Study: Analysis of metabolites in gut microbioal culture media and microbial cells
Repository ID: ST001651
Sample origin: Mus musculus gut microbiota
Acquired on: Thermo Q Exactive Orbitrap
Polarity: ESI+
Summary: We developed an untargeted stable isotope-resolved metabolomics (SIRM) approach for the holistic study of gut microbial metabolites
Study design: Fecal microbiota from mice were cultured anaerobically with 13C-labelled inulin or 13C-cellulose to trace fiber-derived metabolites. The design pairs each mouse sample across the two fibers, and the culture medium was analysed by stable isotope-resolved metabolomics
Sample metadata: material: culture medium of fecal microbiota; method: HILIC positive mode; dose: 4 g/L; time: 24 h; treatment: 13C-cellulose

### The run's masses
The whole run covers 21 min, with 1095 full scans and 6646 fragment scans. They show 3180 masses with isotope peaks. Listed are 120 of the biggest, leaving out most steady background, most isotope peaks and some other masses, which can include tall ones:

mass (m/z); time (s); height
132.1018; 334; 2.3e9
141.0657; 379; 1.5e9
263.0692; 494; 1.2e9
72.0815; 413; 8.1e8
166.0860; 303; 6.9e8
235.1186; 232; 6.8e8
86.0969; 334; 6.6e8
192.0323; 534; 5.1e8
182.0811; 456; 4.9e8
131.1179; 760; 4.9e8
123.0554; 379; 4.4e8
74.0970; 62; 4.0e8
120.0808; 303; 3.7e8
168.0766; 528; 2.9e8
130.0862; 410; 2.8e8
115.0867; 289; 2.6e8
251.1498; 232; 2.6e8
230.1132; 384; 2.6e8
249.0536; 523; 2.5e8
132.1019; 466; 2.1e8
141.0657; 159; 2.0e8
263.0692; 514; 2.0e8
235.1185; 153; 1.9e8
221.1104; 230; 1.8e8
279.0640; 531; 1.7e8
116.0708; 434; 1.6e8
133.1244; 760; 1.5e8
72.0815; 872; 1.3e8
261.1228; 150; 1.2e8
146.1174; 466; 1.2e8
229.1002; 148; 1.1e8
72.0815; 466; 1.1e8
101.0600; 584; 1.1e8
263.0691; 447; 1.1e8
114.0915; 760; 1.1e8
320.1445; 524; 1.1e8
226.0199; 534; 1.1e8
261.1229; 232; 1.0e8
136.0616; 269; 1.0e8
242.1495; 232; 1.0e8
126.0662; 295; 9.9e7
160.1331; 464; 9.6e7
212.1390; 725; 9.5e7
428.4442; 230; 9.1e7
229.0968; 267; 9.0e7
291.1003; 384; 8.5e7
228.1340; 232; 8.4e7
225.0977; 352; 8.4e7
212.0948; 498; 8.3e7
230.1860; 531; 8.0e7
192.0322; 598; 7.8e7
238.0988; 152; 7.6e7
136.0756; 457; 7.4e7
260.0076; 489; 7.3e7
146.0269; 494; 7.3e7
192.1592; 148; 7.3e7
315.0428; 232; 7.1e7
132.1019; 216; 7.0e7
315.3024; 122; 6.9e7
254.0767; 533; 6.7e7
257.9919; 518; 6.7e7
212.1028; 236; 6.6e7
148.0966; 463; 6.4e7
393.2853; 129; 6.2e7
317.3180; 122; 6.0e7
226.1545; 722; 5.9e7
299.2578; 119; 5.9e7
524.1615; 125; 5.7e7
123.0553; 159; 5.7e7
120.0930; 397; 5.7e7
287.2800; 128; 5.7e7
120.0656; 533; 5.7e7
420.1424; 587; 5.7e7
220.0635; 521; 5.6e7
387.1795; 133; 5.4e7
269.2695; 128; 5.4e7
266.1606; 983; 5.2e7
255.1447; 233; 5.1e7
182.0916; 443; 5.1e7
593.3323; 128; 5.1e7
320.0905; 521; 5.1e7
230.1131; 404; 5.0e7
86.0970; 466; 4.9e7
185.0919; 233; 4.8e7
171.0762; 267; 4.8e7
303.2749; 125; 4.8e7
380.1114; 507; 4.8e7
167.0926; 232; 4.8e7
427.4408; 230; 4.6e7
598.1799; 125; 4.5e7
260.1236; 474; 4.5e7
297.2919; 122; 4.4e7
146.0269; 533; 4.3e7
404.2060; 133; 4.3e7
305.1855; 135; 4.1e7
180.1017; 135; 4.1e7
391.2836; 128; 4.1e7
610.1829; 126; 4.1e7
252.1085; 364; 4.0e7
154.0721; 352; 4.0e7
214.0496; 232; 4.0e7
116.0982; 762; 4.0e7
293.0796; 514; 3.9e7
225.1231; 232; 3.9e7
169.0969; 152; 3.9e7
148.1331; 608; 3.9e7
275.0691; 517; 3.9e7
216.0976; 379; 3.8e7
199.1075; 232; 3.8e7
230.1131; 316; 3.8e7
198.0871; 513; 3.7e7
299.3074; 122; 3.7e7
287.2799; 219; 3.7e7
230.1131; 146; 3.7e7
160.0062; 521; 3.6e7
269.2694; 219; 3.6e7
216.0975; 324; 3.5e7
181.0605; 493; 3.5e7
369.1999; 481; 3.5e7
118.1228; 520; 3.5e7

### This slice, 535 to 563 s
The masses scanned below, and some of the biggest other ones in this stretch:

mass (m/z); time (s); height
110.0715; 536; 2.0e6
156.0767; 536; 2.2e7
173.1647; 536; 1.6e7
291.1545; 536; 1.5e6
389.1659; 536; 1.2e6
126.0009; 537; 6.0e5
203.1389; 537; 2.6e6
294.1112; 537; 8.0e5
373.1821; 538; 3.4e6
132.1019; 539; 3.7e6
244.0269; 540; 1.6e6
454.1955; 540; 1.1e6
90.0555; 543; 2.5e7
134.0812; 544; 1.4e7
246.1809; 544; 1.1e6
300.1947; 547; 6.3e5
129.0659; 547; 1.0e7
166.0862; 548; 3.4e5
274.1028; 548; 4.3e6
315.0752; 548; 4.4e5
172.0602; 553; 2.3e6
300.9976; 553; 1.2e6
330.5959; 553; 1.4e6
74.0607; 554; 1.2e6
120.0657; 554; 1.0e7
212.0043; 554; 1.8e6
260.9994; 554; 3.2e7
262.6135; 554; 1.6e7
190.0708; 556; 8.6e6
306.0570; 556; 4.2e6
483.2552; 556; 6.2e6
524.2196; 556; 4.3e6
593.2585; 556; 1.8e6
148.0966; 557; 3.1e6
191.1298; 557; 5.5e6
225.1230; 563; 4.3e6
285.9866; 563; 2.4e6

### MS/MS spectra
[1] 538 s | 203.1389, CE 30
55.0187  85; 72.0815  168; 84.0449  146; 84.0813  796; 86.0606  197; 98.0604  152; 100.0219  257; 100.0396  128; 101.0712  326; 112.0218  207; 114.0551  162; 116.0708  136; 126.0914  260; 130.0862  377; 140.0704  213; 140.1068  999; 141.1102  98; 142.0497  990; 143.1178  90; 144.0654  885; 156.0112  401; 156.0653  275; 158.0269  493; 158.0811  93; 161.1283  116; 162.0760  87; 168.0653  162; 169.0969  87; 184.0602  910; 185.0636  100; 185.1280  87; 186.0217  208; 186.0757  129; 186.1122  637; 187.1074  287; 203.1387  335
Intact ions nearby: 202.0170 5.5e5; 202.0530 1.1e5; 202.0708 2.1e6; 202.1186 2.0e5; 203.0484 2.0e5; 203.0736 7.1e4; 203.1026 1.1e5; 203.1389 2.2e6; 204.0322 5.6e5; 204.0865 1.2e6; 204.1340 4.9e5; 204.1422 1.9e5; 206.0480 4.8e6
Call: Ion formula C9H19N2O3+; adduct and structure open. Estimated probability 1.00. Likely class: Carboxylic acids and derivatives.
Peaks:
55.0187 = C3H3O+
72.0815 = C4H10N+
84.0449 = C4H6NO+
84.0813 = C5H10N+
86.0606 = C4H8NO+
98.0604 = C5H8NO+
100.0396 = C4H6NO2+
101.0712 = C4H9N2O+
114.0551 = C5H8NO2+
116.0708 = C5H10NO2+
126.0914 = C7H12NO+
130.0862 = C6H12NO2+
140.0704 = C7H10NO2+
140.1068 = C8H14NO+
143.1178 = C7H15N2O+
144.0654 = C6H10NO3+
158.0811 = C7H12NO3+
161.1283 = C7H17N2O2+
169.0969 = C8H13N2O2+
185.1280 = C9H17N2O2+
186.1122 = C9H16NO3+
187.1074 = C8H15N2O3+
203.1387 = C9H19N2O3+ precursor

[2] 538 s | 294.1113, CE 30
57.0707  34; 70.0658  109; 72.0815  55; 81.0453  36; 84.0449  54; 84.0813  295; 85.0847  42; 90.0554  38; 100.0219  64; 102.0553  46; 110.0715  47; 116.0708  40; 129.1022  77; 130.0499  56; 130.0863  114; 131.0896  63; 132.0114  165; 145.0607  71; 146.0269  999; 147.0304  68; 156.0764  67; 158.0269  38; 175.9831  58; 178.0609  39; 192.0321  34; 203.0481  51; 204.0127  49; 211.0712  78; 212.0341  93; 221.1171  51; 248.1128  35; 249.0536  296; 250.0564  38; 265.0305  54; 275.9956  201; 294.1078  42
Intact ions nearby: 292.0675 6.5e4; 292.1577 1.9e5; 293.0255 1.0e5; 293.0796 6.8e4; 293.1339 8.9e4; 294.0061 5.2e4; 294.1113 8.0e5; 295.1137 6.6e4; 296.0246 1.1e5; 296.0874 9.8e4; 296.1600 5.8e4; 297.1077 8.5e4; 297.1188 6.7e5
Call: Tentative formulas, best first: C10H20N3O5S+ 0.27. Mass differences fit C2H7N to 249.0536. Low-mass fragments fit 156.0764 C6H10N3O2+, 145.0607 C5H9N2O3+, 130.0499 C5H8NO3+, 84.0813 C5H10N+, 84.0449 C4H6NO+, 72.0815 C4H10N+, 70.0658 C4H8N+. Often a marker: 84.0813 (lysine or pipecolate immonium); isomers are possible.

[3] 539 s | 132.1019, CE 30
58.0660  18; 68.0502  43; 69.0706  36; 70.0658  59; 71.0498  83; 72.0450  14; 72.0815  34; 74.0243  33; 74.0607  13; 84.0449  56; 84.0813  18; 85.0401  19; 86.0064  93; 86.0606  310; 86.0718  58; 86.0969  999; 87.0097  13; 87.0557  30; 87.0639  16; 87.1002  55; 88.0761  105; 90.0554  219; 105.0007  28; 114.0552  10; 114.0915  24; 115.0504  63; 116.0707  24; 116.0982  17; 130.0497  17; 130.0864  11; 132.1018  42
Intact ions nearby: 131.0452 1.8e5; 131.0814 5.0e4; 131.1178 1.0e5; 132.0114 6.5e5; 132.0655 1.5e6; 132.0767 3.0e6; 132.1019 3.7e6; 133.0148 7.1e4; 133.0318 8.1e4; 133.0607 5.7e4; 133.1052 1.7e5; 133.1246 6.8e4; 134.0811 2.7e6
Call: [M+H]+ of C6H13NO2; a weak lead is Leucine, CC(C)CC(N)C(=O)O or something close to it. Estimated probability 0.52. Likely class: Carboxylic acids and derivatives. The spectrum may be mixed.
Peaks:
68.0502 = C4H6N+
70.0658 = C4H8N+
71.0498 = C4H7O+
84.0449 = C4H6NO+
86.0606 = C4H8NO+
86.0969 = C5H12N+
88.0761 = C4H10NO+
90.0554 = C3H8NO2+
132.1018 = C6H14NO2+ precursor

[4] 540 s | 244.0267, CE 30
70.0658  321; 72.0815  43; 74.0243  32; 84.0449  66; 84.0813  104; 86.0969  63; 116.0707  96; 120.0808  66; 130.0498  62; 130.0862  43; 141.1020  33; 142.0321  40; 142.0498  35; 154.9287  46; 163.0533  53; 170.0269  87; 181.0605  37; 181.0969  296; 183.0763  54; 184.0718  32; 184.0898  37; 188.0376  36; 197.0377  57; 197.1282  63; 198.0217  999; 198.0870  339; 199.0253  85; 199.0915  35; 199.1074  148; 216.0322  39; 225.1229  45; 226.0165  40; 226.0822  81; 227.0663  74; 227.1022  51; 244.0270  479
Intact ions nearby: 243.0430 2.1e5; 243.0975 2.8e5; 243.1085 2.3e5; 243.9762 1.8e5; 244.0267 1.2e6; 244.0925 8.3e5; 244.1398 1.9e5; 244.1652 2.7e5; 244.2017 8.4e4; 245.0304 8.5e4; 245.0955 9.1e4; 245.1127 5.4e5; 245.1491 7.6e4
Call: Mass differences fit CH2O2 to 198.0217. Low-mass fragments fit 130.0498 C5H8NO3+, 120.0808 C8H10N+, 84.0449 C4H6NO+, 70.0658 C4H8N+. Often a marker: 70.0658 (proline immonium); isomers are possible. The spectrum may be mixed.

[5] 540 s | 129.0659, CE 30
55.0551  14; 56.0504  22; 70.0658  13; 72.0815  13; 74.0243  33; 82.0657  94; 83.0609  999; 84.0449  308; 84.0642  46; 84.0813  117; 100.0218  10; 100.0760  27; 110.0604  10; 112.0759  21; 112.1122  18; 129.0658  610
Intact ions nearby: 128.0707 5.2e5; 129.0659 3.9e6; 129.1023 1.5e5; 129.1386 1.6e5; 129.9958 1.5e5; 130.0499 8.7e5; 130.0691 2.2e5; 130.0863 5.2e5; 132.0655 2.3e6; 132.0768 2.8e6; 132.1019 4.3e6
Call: Ion formula C5H9N2O2+; adduct and structure open. Estimated probability 1.00. Likely class: Carboxylic acids and derivatives.
Peaks:
83.0609 = C4H7N2+
84.0449 = C4H6NO+
129.0658 = C5H9N2O2+ precursor

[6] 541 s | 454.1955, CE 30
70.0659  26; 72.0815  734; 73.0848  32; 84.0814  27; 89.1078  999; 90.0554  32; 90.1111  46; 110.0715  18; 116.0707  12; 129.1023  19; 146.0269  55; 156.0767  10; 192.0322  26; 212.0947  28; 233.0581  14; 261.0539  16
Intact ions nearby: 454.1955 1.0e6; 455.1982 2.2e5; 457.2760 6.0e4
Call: Tentative formulas, best first: C24H28N3O6+ 0.19. Low-mass fragments fit 89.1078 C4H13N2+, 72.0815 C4H10N+.

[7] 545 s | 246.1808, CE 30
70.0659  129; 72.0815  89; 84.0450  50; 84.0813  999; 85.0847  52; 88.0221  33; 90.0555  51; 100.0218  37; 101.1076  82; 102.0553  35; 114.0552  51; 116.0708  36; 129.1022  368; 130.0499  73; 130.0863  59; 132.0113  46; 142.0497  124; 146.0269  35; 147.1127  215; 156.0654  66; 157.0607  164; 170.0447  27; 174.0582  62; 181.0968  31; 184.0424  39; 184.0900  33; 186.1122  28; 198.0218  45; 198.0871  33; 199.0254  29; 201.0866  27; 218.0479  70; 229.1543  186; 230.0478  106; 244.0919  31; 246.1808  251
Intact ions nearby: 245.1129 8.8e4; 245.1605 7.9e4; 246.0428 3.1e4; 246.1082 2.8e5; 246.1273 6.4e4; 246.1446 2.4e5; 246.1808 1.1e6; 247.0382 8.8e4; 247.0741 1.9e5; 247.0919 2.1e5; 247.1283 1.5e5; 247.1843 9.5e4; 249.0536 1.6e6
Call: [M+H]+ of C11H23N3O3; a weak lead is Lysylvaline, CC(C)C(NC(=O)C(N)CCCCN)C(=O)O or something close to it. Estimated probability 0.50. Likely class: Carboxylic acids and derivatives.
Peaks:
70.0659 = C4H8N+
72.0815 = C4H10N+
84.0450 = C4H6NO+
84.0813 = C5H10N+
90.0555 = C3H8NO2+
101.1076 = C5H13N2+
114.0552 = C5H8NO2+
129.1022 = C6H13N2O+
130.0499 = C5H8NO3+
130.0863 = C6H12NO2+
147.1127 = C6H15N2O2+
229.1543 = C11H21N2O3+
246.1808 = C11H24N3O3+ precursor
Candidates for C11H23N3O3 [M+H]+, with the chance of each:
Lysylvaline, CC(C)C(NC(=O)C(N)CCCCN)C(=O)O: 0.14
not listed: 0.86

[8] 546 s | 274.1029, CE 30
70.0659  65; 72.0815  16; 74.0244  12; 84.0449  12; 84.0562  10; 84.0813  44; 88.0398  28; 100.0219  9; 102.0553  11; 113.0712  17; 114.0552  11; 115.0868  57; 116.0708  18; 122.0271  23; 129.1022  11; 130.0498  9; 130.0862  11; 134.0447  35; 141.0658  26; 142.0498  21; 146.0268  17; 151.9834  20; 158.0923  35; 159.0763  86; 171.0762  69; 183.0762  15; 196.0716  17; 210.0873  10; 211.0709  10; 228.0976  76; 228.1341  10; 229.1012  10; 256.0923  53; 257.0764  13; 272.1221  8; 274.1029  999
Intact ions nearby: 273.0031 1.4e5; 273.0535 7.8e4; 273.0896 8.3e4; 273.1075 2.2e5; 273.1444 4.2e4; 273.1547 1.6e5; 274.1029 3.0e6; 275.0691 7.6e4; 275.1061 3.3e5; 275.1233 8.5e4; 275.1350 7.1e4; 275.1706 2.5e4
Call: Ion formula C10H16N3O6+; adduct and structure open. Estimated probability 0.96.
Peaks:
70.0659 = C4H8N+
72.0815 = C4H10N+
74.0244 = C2H4NO2+
84.0449 = C4H6NO+
84.0562 = C3H6N3+
84.0813 = C5H10N+
88.0398 = C3H6NO2+
102.0553 = C4H8NO2+
113.0712 = C5H9N2O+
114.0552 = C5H8NO2+
115.0868 = C5H11N2O+
116.0708 = C5H10NO2+
129.1022 = C6H13N2O+
130.0498 = C5H8NO3+
130.0862 = C6H12NO2+
134.0447 = C4H8NO4+
141.0658 = C6H9N2O2+
142.0498 = C6H8NO3+
158.0923 = C6H12N3O2+
159.0763 = C6H11N2O3+
171.0762 = C7H11N2O3+
183.0762 = C8H11N2O3+
196.0716 = C8H10N3O3+
210.0873 = C9H12N3O3+
211.0709 = C9H11N2O4+
228.0976 = C9H14N3O4+
256.0923 = C10H14N3O5+
257.0764 = C10H13N2O6+
274.1029 = C10H16N3O6+ precursor

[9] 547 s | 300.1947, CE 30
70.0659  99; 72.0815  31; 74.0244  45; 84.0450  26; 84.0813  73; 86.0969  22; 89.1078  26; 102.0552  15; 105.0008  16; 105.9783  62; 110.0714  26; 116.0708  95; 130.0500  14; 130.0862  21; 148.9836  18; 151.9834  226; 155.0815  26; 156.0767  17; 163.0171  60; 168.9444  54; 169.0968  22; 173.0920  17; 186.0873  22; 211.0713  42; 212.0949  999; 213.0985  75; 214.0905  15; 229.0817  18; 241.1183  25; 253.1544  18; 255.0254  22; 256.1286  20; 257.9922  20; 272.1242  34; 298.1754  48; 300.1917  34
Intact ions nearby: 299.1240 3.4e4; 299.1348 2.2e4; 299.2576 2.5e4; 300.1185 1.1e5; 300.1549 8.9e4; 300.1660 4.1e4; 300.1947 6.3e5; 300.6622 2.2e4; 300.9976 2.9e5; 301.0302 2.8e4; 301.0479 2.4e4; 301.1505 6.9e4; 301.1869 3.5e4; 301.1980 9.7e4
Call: Low-mass fragments fit 116.0708 C5H10NO2+, 84.0813 C5H10N+, 70.0659 C4H8N+.

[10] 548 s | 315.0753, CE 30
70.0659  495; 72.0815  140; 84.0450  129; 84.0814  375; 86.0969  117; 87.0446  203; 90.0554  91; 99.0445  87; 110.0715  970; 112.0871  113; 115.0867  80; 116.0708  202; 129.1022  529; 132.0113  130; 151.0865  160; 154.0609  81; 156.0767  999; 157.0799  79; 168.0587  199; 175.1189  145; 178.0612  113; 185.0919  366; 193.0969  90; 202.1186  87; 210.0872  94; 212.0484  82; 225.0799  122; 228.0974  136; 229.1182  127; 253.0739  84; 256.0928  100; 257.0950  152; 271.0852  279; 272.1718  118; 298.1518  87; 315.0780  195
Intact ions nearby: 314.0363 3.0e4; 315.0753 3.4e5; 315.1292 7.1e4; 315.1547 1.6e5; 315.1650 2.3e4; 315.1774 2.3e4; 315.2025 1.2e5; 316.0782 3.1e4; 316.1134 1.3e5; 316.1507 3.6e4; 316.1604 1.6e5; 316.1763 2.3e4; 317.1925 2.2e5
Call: Tentative formulas, best first: C11H15N4O5S+ 0.29. Low-mass fragments fit 156.0767 C6H10N3O2+, 154.0609 C6H8N3O2+, 116.0708 C5H10NO2+, 115.0867 C5H11N2O+, 99.0445 C5H7O2+, 90.0554 C3H8NO2+, 87.0446 C4H7O2+, 86.0969 C5H12N+, 84.0814 C5H10N+, 84.0450 C4H6NO+, 72.0815 C4H10N+, 70.0659 C4H8N+. Often a marker: 84.0814 (lysine or pipecolate immonium), 70.0659 (proline immonium); isomers are possible. The spectrum may be mixed.

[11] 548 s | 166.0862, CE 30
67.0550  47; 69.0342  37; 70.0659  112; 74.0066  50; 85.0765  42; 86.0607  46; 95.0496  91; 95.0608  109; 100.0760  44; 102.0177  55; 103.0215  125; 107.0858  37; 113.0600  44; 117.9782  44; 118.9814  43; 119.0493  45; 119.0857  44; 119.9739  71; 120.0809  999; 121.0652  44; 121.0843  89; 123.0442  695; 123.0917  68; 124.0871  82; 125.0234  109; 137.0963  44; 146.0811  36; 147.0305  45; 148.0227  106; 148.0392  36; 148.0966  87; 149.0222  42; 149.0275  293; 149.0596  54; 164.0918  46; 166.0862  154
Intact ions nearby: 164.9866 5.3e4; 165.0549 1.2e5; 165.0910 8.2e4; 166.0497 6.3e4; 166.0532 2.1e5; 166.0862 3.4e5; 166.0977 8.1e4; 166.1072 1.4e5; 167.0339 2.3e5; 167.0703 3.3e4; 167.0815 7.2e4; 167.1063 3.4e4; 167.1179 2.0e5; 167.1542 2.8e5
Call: Ion formula C9H12NO2+; adduct and structure open. Possibly formed in the source. Estimated probability 1.00.
Peaks:
67.0550 = C5H7+
70.0659 = C4H8N+
86.0607 = C4H8NO+
95.0496 = C6H7O+
100.0760 = C5H10NO+
113.0600 = C6H9O2+
119.0493 = C8H7O+
120.0809 = C8H10N+
121.0652 = C8H9O+
123.0442 = C7H7O2+
149.0596 = C9H9O2+
166.0862 = C9H12NO2+ precursor

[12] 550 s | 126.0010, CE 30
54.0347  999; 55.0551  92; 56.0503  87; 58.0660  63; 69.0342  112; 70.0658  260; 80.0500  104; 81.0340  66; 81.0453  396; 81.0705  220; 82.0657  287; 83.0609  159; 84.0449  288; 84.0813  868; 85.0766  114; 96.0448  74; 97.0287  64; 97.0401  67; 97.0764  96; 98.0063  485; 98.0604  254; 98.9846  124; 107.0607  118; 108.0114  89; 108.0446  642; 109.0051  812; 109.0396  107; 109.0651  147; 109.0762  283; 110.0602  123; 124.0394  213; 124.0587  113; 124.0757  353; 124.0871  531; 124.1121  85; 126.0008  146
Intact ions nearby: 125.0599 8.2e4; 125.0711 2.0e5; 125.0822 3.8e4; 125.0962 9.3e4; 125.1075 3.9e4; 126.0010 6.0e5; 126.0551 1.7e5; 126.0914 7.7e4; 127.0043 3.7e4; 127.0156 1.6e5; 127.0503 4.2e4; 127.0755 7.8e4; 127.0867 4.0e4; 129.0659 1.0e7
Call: Mass differences fit CO to 98.0063. Low-mass fragments fit 54.0347 C3H4N+.

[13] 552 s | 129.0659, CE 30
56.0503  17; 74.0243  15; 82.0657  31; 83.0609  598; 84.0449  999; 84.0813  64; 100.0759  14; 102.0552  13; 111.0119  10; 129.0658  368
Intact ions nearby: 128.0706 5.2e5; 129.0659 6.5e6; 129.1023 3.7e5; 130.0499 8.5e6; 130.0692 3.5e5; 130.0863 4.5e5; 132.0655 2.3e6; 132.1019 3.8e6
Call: Ion formula C5H9N2O2+; adduct and structure open. Estimated probability 1.00. Likely class: Carboxylic acids and derivatives.
Peaks:
83.0609 = C4H7N2+
84.0449 = C4H6NO+
129.0658 = C5H9N2O2+ precursor

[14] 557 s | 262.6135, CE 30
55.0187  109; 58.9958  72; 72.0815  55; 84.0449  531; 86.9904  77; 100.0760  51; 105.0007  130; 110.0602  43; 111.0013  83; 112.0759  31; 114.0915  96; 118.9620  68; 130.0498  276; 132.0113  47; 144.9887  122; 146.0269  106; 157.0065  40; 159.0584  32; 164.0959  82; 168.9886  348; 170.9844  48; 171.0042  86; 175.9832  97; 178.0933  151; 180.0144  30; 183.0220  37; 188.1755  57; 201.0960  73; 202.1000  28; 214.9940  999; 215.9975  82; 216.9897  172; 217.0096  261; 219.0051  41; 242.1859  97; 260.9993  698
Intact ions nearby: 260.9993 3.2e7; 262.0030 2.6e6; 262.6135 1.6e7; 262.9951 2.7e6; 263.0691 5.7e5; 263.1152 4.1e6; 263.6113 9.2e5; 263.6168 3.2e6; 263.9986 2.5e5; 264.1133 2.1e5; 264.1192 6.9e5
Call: Reads as multiply charged ion. Another ion of the same compound would help confirm this. Estimated probability 0.90.

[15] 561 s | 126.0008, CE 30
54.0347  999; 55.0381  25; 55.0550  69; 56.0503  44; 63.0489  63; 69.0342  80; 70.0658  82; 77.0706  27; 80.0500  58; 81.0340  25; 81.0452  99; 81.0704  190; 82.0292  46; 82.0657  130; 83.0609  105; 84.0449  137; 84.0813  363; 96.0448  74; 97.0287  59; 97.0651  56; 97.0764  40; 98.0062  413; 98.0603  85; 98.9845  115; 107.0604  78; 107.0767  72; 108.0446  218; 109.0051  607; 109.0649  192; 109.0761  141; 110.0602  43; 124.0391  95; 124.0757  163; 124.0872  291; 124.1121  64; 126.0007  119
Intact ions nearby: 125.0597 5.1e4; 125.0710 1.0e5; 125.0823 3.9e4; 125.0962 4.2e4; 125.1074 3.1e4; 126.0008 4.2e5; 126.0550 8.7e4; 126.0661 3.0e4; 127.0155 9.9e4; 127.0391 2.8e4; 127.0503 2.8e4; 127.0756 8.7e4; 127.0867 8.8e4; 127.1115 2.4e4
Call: Mass differences fit CO to 98.0062. Low-mass fragments fit 54.0347 C3H4N+.

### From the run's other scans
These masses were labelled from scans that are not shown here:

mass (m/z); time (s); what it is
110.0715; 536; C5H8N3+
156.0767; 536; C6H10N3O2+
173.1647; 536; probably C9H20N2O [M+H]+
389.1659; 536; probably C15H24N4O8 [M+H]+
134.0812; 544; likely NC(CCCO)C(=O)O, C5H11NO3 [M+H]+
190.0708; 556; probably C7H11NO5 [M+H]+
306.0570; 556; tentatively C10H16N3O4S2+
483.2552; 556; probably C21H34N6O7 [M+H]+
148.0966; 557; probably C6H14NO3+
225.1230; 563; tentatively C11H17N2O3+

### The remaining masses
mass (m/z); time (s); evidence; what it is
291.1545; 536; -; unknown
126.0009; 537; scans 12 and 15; unknown
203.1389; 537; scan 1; C9H19N2O3+
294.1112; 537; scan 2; unknown
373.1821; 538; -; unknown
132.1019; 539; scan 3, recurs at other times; tentatively Leucine or an isomer, C6H13NO2 [M+H]+ (the spectrum may be mixed) (perhaps background, or a peak's tail)
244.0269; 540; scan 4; unknown
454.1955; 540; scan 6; unknown
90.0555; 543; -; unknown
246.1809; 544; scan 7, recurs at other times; tentatively Lysylvaline or an isomer, C11H23N3O3 [M+H]+ (perhaps background, or a peak's tail)
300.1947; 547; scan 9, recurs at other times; unknown (perhaps background, or a peak's tail)
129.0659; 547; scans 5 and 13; C5H9N2O2+
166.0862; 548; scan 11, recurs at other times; C9H12NO2+ (perhaps background, or a peak's tail)
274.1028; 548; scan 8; C10H16N3O6+
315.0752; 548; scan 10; unknown
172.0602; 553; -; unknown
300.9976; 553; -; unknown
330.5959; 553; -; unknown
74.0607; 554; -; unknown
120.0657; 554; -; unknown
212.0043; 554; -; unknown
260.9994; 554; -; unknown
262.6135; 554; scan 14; probably a multiply charged ion
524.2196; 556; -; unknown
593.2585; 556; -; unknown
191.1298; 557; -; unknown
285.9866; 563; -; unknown